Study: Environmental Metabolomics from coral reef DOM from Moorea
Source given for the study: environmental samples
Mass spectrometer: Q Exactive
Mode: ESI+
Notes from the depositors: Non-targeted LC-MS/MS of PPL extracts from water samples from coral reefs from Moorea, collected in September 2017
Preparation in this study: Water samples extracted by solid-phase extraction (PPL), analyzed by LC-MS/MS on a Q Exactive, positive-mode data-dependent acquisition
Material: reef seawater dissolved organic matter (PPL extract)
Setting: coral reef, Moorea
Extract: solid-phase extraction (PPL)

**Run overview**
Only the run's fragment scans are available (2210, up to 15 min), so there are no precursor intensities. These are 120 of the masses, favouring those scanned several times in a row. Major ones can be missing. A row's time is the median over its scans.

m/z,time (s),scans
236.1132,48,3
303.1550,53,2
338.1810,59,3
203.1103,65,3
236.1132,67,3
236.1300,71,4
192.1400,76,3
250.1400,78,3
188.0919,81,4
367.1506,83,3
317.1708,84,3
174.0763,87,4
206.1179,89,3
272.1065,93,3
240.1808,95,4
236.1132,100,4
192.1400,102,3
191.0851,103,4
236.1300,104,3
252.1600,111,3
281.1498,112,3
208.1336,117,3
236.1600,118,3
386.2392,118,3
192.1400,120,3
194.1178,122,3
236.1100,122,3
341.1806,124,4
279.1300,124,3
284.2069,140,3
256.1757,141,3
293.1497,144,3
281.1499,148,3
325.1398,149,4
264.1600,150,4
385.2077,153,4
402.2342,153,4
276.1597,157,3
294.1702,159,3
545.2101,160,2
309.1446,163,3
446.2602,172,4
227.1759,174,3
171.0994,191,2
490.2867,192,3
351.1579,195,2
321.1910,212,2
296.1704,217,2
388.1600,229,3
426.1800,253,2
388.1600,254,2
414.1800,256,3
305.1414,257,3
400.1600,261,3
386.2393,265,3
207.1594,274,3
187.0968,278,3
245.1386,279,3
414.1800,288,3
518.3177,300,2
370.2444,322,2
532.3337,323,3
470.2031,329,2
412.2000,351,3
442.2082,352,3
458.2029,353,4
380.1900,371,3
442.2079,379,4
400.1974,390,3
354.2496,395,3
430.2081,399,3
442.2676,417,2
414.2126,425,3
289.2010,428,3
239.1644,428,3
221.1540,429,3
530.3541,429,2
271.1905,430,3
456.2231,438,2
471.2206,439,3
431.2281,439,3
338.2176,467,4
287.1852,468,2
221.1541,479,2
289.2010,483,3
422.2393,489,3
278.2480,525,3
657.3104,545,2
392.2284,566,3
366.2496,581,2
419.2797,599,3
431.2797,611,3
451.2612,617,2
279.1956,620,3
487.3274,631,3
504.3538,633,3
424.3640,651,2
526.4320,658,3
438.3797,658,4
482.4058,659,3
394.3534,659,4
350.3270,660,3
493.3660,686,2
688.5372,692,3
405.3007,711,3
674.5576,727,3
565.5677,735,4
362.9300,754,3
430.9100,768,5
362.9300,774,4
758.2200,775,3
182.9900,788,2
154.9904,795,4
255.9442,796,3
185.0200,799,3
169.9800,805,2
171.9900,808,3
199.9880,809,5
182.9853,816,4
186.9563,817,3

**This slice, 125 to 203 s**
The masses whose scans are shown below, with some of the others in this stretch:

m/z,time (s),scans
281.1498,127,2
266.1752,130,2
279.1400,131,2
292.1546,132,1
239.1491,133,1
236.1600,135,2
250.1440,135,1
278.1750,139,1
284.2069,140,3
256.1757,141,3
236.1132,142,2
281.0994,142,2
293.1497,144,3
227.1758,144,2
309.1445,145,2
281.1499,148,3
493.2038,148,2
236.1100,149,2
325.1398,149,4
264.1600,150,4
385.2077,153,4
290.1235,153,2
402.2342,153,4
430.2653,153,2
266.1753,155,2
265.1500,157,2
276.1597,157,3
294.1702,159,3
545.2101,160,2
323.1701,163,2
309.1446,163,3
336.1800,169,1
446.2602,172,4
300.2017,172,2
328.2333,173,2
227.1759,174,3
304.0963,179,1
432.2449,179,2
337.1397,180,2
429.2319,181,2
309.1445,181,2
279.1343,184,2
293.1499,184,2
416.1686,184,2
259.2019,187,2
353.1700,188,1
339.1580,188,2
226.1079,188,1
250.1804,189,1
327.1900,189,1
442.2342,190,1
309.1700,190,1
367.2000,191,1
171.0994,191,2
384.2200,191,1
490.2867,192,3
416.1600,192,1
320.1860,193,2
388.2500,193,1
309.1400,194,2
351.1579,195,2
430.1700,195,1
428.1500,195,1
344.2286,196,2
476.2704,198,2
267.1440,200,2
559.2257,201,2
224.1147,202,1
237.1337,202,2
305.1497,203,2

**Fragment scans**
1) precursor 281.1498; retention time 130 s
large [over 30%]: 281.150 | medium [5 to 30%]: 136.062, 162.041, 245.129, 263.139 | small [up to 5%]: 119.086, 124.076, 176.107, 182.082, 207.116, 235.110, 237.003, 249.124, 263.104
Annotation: Ion formula C14H21N2O4+; adduct and structure open.
Ranked candidates for C14H20N2O4 [M+H]+: NCCCC(NC(Cc1ccccc1)C(=O)O)C(=O)O (15%); 2,5-bis(propylamino)terephthalic acid, CCCNc1cc(C(=O)O)c(NCCC)cc1C(=O)O (9%); something else (76%)
Peak formulas, by exact mass: 281.150 precursor; 263.139 C14H19N2O3+ (H2O lost); 249.124 C13H17N2O3+ (CH4O lost); 245.129 C14H17N2O2+ (2 H2O lost); 182.082 C9H12NO3+ (C5H9NO lost); 176.107 C11H14NO+; 124.076 C7H10NO+; 119.086 C9H11+

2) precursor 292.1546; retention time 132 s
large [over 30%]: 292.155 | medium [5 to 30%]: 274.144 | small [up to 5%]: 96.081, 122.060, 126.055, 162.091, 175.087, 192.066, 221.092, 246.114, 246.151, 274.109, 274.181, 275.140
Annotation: Ion formula C16H22NO4+; adduct and structure open.
Peak formulas, by exact mass: 292.155 precursor; 274.144 C16H20NO3+ (H2O lost); 246.114 C14H16NO3+ (C2H6O lost); 192.066 C10H10NO3+; 162.091 C10H12NO+; 126.055 C6H8NO2+; 122.060 C7H8NO+; 96.081 C6H10N+

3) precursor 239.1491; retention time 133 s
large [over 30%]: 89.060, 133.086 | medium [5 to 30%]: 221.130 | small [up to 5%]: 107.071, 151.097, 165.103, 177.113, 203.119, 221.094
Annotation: Ion formula C10H23O6+; adduct and structure open. Class: Organooxygen compounds. Possibly formed in the source.
Peak formulas, by exact mass: 133.086 C6H13O3+; 89.060 C4H9O2+

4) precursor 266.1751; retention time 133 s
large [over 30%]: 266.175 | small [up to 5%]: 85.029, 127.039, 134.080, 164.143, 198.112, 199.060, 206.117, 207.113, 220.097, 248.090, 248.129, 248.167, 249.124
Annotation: Ion formula C15H24NO3+; adduct and structure open.
Peak formulas, by exact mass: 266.175 precursor; 206.117 C12H16NO2+ (C3H8O lost); 198.112 C10H16NO3+ (C5H8 lost); 164.143 C11H18N+; 127.039 C6H7O3+; 85.029 C4H5O2+

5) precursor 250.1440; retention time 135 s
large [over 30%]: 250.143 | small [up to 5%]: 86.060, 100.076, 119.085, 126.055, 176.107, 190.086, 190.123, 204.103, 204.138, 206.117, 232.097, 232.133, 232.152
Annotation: Ion formula C14H20NO3+; adduct and structure open.
Peak formulas, by exact mass: 250.143 precursor; 232.133 C14H18NO2+ (H2O lost); 204.138 C13H18NO+ (CH2O2 lost); 204.103 C12H14NO2+ (C2H6O lost); 190.123 C12H16NO+ (C2H4O2 lost); 190.086 C11H12NO2+ (C3H8O lost); 176.107 C11H14NO+ (C3H6O2 lost); 126.055 C6H8NO2+; 119.085 C9H11+; 100.076 C5H10NO+; 86.060 C4H8NO+

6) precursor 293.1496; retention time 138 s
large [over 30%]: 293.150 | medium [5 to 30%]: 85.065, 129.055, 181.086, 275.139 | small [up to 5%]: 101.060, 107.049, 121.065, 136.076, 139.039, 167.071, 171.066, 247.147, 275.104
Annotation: Ion formula probably C15H21N2O4+.
Peak formulas, by exact mass: 293.150 precursor; 275.139 C15H19N2O3+ (H2O lost); 181.086 C10H13O3+; 171.066 C8H11O4+; 167.071 C9H11O3+; 139.039 C7H7O3+; 136.076 C8H10NO+; 129.055 C6H9O3+; 121.065 C8H9O+; 107.049 C7H7O+; 101.060 C5H9O2+; 85.065 C5H9O+

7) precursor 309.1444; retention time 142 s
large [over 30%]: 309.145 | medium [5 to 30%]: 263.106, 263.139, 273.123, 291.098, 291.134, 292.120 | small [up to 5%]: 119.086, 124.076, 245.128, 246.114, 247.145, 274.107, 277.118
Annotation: Ion formula C15H21N2O5+; adduct and structure open.
Peak formulas, by exact mass: 309.145 precursor; 291.134 C15H19N2O4+ (H2O lost); 274.107 C15H16NO4+ (H2O + NH3 lost); 273.123 C15H17N2O3+ (2 H2O lost); 263.139 C14H19N2O3+ (CH2O2 lost); 247.145 C14H19N2O2+ (CH2O3 lost); 246.114 C14H16NO3+ (CH5NO2 lost); 124.076 C7H10NO+; 119.086 C9H11+

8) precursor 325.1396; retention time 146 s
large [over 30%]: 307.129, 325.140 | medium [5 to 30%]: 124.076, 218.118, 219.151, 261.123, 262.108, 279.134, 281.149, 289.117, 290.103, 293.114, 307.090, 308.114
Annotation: Ion formula C15H21N2O6+; adduct and structure open.
Peak formulas, by exact mass: 325.140 precursor; 308.114 C15H18NO6+ (NH3 lost); 307.129 C15H19N2O5+ (H2O lost); 293.114 C14H17N2O5+ (CH4O lost); 290.103 C15H16NO5+ (H2O + NH3 lost); 279.134 C14H19N2O4+ (CH2O2 lost); 262.108 C14H16NO4+ (CH5NO2 lost); 218.118 C13H16NO2+; 124.076 C7H10NO+

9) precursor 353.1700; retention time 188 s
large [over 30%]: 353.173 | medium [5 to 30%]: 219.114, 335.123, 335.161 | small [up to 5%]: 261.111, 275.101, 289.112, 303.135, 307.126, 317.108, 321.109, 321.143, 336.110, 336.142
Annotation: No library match. Formula: undetermined. Mass differences fit CH4O to 321.143.

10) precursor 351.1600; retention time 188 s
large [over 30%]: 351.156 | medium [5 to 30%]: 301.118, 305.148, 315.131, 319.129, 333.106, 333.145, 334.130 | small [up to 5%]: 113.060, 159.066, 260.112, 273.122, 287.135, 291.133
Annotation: Likely calcium adduct ion: CaC16H27N2O4+.

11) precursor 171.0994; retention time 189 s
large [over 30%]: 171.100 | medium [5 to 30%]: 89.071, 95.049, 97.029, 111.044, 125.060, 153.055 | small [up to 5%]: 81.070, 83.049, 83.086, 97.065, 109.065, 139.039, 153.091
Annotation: Ion formula C7H16NaO3+; adduct and structure open. Another ion of the same compound would help confirm this.

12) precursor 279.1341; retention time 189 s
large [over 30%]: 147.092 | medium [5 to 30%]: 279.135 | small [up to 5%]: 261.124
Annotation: [M+H]+ of C14H18N2O4, probably alpha-ribazole, Cc1cc2ncn(C3OC(CO)C(O)C3O)c2cc1C. Class: Nucleoside and nucleotide analogues.
Ranked candidates for C14H18N2O4 [M+H]+: alpha-ribazole, Cc1cc2ncn(C3OC(CO)C(O)C3O)c2cc1C (79%); something else (21%)
Peak formulas, by exact mass: 279.135 precursor; 147.092 C9H11N2+ (piece *n1cnc2cc(C)c(C)cc21)

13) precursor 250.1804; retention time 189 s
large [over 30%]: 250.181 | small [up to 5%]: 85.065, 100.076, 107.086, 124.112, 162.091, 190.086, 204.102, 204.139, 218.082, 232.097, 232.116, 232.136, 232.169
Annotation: Ion formula probably C15H24NO2+.
Peak formulas, by exact mass: 250.181 precursor; 232.169 C15H22NO+ (H2O lost); 204.139 C13H18NO+ (C2H6O lost); 162.091 C10H12NO+ (C5H12O lost); 124.112 C8H14N+; 107.086 C8H11+; 100.076 C5H10NO+; 85.065 C5H9O+

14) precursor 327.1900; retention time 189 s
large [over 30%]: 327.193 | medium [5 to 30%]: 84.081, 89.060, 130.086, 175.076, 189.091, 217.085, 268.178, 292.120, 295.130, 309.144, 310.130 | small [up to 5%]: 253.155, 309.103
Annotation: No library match. Formula: undetermined. Fragments with one fitting formula: 130.086 C6H12NO2+, 89.060 C4H9O2+, 84.081 C5H10N+. Often a marker: 89.060 (polyethylene glycol unit), 84.081 (lysine or pipecolate immonium); isomers are possible.

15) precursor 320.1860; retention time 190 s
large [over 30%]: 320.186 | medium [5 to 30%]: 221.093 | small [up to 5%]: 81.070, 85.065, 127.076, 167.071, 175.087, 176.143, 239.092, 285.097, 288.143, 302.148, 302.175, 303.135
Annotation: Ion formula C18H26NO4+; adduct and structure open. This scan alone may not settle the call.

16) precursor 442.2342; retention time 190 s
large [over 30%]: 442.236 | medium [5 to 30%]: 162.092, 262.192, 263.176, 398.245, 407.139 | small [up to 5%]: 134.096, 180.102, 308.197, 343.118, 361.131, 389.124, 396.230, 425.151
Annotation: Ion formula probably C24H32N3O5+.
Peak formulas, by exact mass: 442.236 precursor; 398.245 C23H32N3O3+ (CO2 lost); 396.230 C23H30N3O3+ (CH2O2 lost); 308.197 C16H26N3O3+; 263.176 C15H23N2O2+; 262.192 C15H24N3O+; 180.102 C10H14NO2+; 162.092 C10H12NO+; 134.096 C9H12N+

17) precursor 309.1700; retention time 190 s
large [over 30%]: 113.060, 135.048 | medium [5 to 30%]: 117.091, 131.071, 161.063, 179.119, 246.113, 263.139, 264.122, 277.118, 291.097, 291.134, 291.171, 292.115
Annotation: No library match. Formula: undetermined. Fragments with one fitting formula: 131.071 C6H11O3+, 117.091 C6H13O2+, 113.060 C6H9O2+.

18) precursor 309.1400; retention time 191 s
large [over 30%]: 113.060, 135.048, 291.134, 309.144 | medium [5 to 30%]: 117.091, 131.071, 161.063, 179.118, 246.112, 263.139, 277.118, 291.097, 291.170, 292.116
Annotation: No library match. Formula: undetermined.

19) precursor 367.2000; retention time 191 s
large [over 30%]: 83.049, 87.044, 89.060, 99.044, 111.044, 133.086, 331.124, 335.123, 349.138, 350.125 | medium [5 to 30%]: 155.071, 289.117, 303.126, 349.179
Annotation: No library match. Formula: undetermined. Fragments with one fitting formula: 155.071 C8H11O3+, 133.086 C6H13O3+, 111.044 C6H7O2+, 99.044 C5H7O2+, 89.060 C4H9O2+, 87.044 C4H7O2+, 83.049 C5H7O+. Often a marker: 133.086 (polyethylene glycol unit), 89.060 (polyethylene glycol unit); isomers are possible.

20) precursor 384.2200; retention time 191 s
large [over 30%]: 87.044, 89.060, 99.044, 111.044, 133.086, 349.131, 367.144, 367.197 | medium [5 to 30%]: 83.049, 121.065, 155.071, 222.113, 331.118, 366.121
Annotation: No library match. Formula: undetermined. Fragments with one fitting formula: 155.071 C8H11O3+, 133.086 C6H13O3+, 121.065 C8H9O+, 111.044 C6H7O2+, 99.044 C5H7O2+, 89.060 C4H9O2+, 87.044 C4H7O2+, 83.049 C5H7O+. Often a marker: 133.086 (polyethylene glycol unit), 89.060 (polyethylene glycol unit); isomers are possible.

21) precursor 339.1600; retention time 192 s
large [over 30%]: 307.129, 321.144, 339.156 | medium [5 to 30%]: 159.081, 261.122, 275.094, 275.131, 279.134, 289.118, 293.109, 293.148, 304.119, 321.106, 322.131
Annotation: Likely calcium adduct ion: CaC15H27N2O4+.

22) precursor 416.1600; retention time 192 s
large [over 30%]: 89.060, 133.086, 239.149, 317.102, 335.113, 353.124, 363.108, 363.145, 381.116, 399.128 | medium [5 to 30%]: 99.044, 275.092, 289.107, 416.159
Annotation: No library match. Formula: undetermined. Fragments with one fitting formula: 133.086 C6H13O3+, 99.044 C5H7O2+, 89.060 C4H9O2+. Often a marker: 133.086 (polyethylene glycol unit), 89.060 (polyethylene glycol unit); isomers are possible.

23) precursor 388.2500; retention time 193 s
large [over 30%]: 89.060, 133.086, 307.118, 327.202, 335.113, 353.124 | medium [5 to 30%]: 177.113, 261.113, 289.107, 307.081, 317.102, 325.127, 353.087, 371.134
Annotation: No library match. Formula: undetermined. Fragments with one fitting formula: 133.086 C6H13O3+, 89.060 C4H9O2+. Often a marker: 133.086 (polyethylene glycol unit), 89.060 (polyethylene glycol unit); isomers are possible.

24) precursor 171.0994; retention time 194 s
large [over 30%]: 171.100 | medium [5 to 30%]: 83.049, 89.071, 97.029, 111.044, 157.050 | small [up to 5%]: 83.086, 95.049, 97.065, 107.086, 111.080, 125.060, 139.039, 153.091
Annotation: Ion formula C7H16NaO3+; adduct and structure open. Another ion of the same compound would help confirm this.

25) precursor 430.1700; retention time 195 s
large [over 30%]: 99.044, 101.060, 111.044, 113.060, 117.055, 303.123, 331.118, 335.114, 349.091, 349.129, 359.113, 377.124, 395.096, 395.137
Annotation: Ion formula C19H28NO10+; adduct and structure open.
Peak formulas, by exact mass: 377.124 C19H21O8+ (2 H2O + NH3 lost); 359.113 C19H19O7+; 349.129 C18H21O7+; 335.114 C17H19O7+; 331.118 C18H19O6+; 303.123 C17H19O5+; 117.055 C5H9O3+; 113.060 C6H9O2+; 111.044 C6H7O2+; 101.060 C5H9O2+; 99.044 C5H7O2+

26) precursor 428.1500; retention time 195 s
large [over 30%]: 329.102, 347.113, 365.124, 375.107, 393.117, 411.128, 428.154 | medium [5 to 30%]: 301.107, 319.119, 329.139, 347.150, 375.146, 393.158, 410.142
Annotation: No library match. Formula: undetermined.

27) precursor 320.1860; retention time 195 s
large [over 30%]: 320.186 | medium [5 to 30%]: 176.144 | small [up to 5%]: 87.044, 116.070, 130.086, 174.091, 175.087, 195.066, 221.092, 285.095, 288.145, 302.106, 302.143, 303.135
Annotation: Ion formula probably C18H26NO4+.
Peak formulas, by exact mass: 320.186 precursor; 195.066 C10H11O4+; 176.144 C12H18N+; 174.091 C11H12NO+; 130.086 C6H12NO2+; 116.070 C5H10NO2+; 87.044 C4H7O2+

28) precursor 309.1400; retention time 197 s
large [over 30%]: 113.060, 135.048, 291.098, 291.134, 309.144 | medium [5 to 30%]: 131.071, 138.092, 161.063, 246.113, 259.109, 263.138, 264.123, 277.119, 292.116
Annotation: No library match. Formula: undetermined. Fragments with one fitting formula: 138.092 C8H12NO+.

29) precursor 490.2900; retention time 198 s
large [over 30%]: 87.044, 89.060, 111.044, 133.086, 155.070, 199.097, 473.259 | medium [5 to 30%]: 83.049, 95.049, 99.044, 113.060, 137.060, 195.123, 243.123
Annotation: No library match. Formula: undetermined. Fragments with one fitting formula: 155.070 C8H11O3+, 133.086 C6H13O3+, 113.060 C6H9O2+, 111.044 C6H7O2+, 99.044 C5H7O2+, 95.049 C6H7O+, 89.060 C4H9O2+, 87.044 C4H7O2+, 83.049 C5H7O+. Often a marker: 133.086 (polyethylene glycol unit), 89.060 (polyethylene glycol unit); isomers are possible.

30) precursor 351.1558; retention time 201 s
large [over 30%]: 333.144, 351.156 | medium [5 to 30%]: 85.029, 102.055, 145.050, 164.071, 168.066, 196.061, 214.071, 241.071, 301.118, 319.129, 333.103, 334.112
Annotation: Ion formula C17H23N2O6+; adduct and structure open.
Peak formulas, by exact mass: 351.156 precursor; 333.144 C17H21N2O5+ (H2O lost); 319.129 C16H19N2O5+ (CH4O lost); 301.118 C16H17N2O4+; 241.071 C11H13O6+; 214.071 C9H12NO5+; 196.061 C9H10NO4+; 168.066 C8H10NO3+; 164.071 C9H10NO2+; 145.050 C6H9O4+; 102.055 C4H8NO2+; 85.029 C4H5O2+

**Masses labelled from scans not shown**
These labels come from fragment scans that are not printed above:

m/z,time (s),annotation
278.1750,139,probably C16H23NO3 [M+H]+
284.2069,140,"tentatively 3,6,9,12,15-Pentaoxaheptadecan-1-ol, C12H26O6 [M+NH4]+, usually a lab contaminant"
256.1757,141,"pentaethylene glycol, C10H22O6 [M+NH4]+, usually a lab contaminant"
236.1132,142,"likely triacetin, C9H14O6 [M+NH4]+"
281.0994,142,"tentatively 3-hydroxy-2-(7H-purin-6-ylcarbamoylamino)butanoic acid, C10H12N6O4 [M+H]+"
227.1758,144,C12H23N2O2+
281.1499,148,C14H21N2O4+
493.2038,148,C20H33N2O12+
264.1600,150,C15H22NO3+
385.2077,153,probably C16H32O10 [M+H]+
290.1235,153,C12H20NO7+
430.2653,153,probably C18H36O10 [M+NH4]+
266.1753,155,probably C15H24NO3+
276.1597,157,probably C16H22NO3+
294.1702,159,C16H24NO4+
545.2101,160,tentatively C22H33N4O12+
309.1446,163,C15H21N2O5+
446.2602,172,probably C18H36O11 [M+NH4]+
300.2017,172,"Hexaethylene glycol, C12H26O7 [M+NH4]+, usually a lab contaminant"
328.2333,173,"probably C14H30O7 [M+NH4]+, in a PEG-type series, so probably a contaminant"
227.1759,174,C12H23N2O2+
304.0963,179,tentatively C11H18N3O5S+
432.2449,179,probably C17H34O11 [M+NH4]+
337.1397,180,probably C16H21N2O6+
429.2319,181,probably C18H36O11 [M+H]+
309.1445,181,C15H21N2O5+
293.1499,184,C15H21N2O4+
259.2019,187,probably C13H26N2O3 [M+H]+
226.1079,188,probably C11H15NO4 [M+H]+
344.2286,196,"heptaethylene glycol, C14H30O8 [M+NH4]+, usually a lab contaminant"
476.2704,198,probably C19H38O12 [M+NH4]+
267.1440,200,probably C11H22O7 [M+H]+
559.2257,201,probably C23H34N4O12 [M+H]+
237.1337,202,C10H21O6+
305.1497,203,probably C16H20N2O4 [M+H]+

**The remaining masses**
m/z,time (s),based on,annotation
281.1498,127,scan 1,C14H21N2O4+
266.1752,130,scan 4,C15H24NO3+
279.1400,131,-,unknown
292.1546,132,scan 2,C16H22NO4+
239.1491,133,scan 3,C10H23O6+
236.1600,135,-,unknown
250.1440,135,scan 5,C14H20NO3+
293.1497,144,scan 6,tentatively C15H21N2O4+
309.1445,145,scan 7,C15H21N2O5+
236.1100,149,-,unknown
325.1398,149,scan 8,C15H21N2O6+
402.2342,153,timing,probably [M+NH4]+ of the molecule that gives 385.2077 (C16H32O10)
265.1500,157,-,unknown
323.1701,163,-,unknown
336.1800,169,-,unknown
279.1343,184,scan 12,"likely alpha-ribazole, C14H18N2O4 [M+H]+"
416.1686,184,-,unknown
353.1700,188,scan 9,unknown
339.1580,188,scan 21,probably a calcium adduct ion
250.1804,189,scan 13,tentatively C15H24NO2+
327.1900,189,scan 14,unknown
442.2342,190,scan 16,tentatively C24H32N3O5+
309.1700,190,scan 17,unknown
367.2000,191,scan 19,unknown
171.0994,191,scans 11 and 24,probably C7H16NaO3+
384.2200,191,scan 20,unknown
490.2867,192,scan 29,unknown
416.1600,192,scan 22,unknown
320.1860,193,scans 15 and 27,probably C18H26NO4+
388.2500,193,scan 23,unknown
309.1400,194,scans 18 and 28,unknown
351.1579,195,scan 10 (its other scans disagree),probably a calcium adduct ion
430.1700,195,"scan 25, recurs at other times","C19H28NO10+ (perhaps background, or a peak's tail)"
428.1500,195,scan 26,unknown
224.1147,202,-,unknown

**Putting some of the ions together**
- At 153 s, 2 masses probably come from one molecule, C16H32O10: 385.2077 [M+H]+ and 402.2342 [M+NH4]+.